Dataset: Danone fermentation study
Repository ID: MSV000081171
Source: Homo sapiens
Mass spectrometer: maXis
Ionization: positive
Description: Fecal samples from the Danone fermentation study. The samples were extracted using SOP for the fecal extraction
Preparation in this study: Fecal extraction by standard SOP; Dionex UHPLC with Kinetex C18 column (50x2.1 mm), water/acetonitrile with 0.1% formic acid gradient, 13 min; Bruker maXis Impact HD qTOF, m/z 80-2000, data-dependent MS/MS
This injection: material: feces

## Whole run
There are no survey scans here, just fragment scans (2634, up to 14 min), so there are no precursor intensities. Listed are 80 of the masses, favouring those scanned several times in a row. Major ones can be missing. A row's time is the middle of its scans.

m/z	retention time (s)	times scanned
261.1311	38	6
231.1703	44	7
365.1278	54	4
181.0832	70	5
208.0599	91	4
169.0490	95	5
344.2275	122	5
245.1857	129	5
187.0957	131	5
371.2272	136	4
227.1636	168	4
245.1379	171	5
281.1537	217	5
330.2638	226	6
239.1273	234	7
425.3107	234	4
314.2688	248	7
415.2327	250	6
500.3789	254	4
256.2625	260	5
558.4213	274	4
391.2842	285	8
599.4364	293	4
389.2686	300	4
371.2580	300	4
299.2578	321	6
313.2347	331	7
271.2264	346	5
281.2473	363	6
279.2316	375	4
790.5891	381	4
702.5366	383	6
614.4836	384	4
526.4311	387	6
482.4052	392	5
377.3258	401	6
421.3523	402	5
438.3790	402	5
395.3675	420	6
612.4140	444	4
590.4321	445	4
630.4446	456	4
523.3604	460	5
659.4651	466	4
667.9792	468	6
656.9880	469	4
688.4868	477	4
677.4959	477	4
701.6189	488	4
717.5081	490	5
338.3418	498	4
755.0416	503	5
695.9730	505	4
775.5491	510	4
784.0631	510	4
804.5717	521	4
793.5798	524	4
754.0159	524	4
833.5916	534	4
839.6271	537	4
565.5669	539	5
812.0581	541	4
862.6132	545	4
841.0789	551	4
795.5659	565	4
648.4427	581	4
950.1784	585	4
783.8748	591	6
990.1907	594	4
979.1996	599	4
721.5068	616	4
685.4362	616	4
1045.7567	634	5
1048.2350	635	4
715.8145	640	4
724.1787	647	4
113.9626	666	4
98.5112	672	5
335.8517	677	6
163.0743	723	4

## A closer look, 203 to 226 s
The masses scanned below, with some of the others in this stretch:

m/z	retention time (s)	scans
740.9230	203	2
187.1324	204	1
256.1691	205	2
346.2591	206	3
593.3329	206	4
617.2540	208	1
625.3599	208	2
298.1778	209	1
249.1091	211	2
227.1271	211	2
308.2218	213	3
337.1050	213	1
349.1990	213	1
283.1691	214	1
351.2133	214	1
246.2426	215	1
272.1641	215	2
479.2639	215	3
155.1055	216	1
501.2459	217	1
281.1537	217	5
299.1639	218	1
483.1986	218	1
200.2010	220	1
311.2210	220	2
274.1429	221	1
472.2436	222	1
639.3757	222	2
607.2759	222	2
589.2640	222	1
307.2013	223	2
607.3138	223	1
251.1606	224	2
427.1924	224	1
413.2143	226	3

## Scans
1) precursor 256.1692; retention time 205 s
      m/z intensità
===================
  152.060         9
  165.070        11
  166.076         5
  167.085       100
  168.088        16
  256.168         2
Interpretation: Composition C17H22NO+; not identified further.
Peak formulas, by exact mass: m/z 167.085 C13H11+ (C4H11NO lost) | m/z 256.168 C17H22NO+ (precursor)

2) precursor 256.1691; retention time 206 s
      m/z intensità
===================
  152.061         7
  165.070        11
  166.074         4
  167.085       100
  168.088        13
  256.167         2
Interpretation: Composition C17H22NO+; not identified further.
Peak formulas, by exact mass: m/z 167.085 C13H11+ (C4H11NO lost) | m/z 256.167 C17H22NO+ (precursor)

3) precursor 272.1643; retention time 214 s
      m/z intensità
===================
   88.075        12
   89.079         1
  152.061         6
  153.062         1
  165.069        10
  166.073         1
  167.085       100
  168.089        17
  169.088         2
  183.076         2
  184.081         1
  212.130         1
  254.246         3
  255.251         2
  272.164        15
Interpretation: Diphenhydramine-N-oxide, C17H21NO2, [M+H]+, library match (level 2). SMILES C[N+](C)([O-])CCOC(c1ccccc1)c1ccccc1.
Peak formulas, by exact mass: m/z 88.075 C4H10NO+ from *CC[N+](C)(C)[O-] | m/z 167.085 C13H11+ from *C(c1ccccc1)c1ccccc1 | m/z 272.164 C17H22NO2+ (precursor)

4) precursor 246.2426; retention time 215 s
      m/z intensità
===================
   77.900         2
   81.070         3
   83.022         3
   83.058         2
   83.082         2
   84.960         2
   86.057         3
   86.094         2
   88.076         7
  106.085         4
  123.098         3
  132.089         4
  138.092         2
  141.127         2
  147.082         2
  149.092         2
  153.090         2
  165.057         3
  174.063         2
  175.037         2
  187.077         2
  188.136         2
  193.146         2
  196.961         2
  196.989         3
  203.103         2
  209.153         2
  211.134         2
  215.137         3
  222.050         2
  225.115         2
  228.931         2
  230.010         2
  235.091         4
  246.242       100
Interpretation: Composition C14H32NO2+; not identified further.

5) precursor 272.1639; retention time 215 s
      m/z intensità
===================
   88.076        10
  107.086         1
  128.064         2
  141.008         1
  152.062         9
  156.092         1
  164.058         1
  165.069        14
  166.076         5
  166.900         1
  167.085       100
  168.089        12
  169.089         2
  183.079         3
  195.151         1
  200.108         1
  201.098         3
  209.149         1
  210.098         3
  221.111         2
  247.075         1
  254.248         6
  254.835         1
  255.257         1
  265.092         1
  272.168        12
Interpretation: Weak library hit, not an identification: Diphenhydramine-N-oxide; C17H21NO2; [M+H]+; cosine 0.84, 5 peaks. Ranked ion formulas (unconfirmed): C17H22NO2+ 0.61. If right, neutral C17H21NO2, [M+H]+. Assuming C17H22NO2+: fragment formulas: 167.085 C13H11+, 88.076 C4H10NO+.

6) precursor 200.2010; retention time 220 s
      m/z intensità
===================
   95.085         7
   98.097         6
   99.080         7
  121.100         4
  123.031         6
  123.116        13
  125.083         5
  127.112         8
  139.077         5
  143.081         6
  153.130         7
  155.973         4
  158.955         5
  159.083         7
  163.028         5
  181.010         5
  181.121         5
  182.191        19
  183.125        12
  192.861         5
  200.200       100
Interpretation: Composition C12H26NO+; not identified further.

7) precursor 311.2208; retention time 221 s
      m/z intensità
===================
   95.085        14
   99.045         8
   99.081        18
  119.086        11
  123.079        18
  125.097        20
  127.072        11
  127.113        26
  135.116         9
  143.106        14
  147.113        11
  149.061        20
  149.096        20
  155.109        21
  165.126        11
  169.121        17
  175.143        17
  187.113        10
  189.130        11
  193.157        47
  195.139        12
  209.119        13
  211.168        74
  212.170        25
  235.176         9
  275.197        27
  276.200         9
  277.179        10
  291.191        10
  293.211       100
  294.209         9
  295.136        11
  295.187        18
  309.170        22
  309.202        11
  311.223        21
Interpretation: Composition C18H31O4+; not identified further. This scan alone may not settle the call.

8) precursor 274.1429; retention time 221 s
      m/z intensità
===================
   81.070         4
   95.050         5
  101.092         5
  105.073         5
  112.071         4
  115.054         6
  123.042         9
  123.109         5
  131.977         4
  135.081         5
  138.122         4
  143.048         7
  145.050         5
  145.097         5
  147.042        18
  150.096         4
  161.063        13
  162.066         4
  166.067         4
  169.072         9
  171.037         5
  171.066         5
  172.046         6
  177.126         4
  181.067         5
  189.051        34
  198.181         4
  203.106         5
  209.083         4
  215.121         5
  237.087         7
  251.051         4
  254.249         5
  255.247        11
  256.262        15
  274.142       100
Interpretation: Composition C16H20NO3+; not identified further.

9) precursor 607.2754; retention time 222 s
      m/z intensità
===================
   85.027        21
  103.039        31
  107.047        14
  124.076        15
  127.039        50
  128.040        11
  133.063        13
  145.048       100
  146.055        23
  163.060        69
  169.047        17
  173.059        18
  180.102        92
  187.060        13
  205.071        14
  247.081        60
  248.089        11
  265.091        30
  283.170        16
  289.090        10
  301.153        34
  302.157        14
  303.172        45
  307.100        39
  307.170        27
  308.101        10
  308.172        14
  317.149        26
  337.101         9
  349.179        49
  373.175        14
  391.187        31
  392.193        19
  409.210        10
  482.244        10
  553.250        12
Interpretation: C31H43O12+; most likely C31H42O12 as [M+H]+. No structure assigned. This scan alone may not settle the call.
Peak formulas, by exact mass: m/z 85.027 C4H5O2+ | m/z 103.039 C4H7O3+ | m/z 133.063 C9H9O+ | m/z 145.048 C6H9O4+ | m/z 163.060 C6H11O5+ | m/z 173.059 C11H9O2+ | m/z 247.081 C10H15O7+ | m/z 265.091 C10H17O8+ | m/z 289.090 C12H17O8+ | m/z 303.172 C22H23O+ | m/z 307.100 C12H19O9+ | m/z 349.179 C23H25O3+

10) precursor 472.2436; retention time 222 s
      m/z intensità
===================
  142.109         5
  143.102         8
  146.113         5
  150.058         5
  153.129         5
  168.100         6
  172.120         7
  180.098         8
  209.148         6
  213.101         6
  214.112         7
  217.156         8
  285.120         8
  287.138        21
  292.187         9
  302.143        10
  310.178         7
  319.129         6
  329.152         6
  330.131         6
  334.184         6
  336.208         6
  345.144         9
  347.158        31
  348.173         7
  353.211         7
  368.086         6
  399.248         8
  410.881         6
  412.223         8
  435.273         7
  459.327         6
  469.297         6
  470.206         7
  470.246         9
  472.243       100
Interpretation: C25H34N3O6+; most likely C25H33N3O6 as [M+H]+. No structure assigned. Class: Tetrapyrroles and derivatives. This scan alone may not settle the call.
Peak formulas, by exact mass: m/z 180.098 C5H14N3O4+ | m/z 209.148 C8H21N2O4+ | m/z 213.101 C13H13N2O+ | m/z 285.120 C16H17N2O3+ | m/z 287.138 C16H19N2O3+ | m/z 310.178 C20H24NO2+ | m/z 319.129 C16H19N2O5+ | m/z 329.152 C23H21O2+ | m/z 330.131 C18H20NO5+ | m/z 345.144 C18H21N2O5+ | m/z 347.158 C18H23N2O5+ | m/z 399.248 C23H33N3O3+• | m/z 472.243 C25H34N3O6+ (precursor)

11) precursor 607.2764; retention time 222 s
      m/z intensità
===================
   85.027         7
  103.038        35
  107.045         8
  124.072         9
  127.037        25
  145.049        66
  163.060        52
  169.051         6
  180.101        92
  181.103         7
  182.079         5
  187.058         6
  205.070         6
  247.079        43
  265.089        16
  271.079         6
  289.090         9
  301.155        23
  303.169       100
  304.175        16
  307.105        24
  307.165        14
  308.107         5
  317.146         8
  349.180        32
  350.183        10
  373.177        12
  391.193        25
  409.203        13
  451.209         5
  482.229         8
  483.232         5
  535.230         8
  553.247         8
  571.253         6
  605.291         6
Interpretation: Composition C31H43O12+; not identified further. This scan alone may not settle the call.

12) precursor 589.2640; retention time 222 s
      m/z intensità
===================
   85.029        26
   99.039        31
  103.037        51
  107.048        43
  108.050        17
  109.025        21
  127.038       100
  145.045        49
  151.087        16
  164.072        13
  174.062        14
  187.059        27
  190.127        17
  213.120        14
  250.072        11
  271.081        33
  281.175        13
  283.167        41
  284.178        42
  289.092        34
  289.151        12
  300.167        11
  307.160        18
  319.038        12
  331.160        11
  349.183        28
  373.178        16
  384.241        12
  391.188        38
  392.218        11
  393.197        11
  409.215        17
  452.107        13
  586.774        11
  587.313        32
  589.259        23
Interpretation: Composition C31H41O11+; not identified further. This scan alone may not settle the call.

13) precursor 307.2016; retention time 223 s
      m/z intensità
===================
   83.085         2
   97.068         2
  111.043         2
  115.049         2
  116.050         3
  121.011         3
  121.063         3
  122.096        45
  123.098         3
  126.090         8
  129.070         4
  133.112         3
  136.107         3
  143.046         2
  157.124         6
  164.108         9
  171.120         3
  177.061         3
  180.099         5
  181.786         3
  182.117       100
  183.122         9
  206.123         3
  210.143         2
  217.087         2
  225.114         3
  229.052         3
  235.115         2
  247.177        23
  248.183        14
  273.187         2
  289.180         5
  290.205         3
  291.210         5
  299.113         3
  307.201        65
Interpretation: C17H27N2O3+; most likely C17H26N2O3 as [M+H]+. No structure assigned. This scan alone may not settle the call.
Peak formulas, by exact mass: m/z 122.096 C8H12N+ | m/z 126.090 C7H12NO+ | m/z 182.117 C10H16NO2+ | m/z 307.201 C17H27N2O3+ (precursor)

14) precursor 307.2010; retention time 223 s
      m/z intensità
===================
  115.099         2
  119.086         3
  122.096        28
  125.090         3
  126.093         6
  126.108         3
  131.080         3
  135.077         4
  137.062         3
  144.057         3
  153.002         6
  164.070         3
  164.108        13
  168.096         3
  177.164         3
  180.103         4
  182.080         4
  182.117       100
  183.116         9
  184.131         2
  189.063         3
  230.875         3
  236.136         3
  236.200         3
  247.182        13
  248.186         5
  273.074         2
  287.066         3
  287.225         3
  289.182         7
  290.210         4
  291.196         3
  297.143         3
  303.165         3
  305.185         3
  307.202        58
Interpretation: Ranked ion formulas (unconfirmed): C17H27N2O3+ 0.50. If right, neutral C17H26N2O3, [M+H]+. Assuming C17H27N2O3+: fragment formulas: 183.116 C14H15+, 182.117 C10H16NO2+, 122.096 C8H12N+.

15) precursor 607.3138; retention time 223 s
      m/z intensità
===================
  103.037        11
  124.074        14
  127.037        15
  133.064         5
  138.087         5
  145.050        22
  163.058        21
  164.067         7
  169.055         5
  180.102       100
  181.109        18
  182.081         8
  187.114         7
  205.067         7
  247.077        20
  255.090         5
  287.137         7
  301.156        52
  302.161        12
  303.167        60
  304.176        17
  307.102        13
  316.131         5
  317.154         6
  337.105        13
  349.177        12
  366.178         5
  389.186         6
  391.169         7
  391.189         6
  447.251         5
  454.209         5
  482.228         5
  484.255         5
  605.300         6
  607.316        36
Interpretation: C33H43N4O7+; most likely C33H42N4O7 as [M+H]+. No structure assigned. This scan alone may not settle the call.
Peak formulas, by exact mass: m/z 124.074 C7H10NO+ | m/z 127.037 C4H5N3O2+• | m/z 133.064 C9H9O+ | m/z 138.087 C3H12N3O3+ | m/z 164.067 C4H10N3O4+ | m/z 181.109 C10H15NO2+• | m/z 255.090 C18H11N2+ | m/z 287.137 C16H19N2O3+ | m/z 303.167 C17H23N2O3+ | m/z 304.176 C17H24N2O3+• | m/z 307.102 C13H15N4O5+ | m/z 316.131 C21H18NO2+ | m/z 337.105 C20H17O5+ | m/z 349.177 C23H25O3+ | m/z 366.178 C21H24N3O3+ | m/z 391.189 C25H27O4+ | m/z 484.255 C30H34N3O3+ | m/z 607.316 C33H43N4O7+ (precursor)

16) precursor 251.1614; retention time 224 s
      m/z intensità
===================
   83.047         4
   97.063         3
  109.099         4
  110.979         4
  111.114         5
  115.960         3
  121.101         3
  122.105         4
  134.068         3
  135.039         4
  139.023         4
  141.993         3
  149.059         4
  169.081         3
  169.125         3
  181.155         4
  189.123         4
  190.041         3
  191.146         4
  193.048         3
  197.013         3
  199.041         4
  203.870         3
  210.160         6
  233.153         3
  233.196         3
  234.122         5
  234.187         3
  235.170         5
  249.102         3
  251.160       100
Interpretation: Best ion formula, uncertain: C13H24NaO3+.

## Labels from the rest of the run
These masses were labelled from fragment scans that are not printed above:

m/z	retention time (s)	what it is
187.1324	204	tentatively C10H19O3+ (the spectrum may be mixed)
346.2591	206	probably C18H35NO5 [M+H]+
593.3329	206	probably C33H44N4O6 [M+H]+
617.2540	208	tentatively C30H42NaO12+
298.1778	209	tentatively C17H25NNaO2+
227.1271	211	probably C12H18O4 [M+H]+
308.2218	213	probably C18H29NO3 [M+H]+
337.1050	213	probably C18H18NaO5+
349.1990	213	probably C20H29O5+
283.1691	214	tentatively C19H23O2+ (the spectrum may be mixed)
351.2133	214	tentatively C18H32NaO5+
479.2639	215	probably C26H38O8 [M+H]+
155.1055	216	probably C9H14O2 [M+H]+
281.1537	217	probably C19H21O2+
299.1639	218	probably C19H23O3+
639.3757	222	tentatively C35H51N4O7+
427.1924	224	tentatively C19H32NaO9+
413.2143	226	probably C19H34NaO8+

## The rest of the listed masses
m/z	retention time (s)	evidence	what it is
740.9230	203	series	probably a PEG-type polymer or detergent, in a series 44.026 Da apart in neutral mass
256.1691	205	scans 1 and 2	C17H22NO+
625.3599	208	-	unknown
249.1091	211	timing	probably [M+Na]+ of the molecule that gives 227.1271 (C12H18O4)
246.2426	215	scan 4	probably C14H32NO2+
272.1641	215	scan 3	putatively Diphenhydramine-N-oxide, C17H21NO2 [M+H]+
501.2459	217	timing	probably [M+Na]+ of the molecule that gives 479.2639 (C26H38O8)
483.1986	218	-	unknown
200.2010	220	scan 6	probably C12H26NO+
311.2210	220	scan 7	probably C18H31O4+
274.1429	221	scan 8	probably C16H20NO3+
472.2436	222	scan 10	probably C25H33N3O6 [M+H]+
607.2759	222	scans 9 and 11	probably C31H42O12 [M+H]+
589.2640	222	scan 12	probably C31H41O11+
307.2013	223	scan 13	probably C17H26N2O3 [M+H]+
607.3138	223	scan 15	probably C33H42N4O7 [M+H]+
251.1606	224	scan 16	tentatively C13H24NaO3+

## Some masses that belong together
- At 211 s, 2 masses probably come from one molecule, C12H18O4: 227.1271 [M+H]+ and 249.1091 [M+Na]+.
- At 215 s, 2 masses probably come from one molecule, C26H38O8: 479.2639 [M+H]+ and 501.2459 [M+Na]+.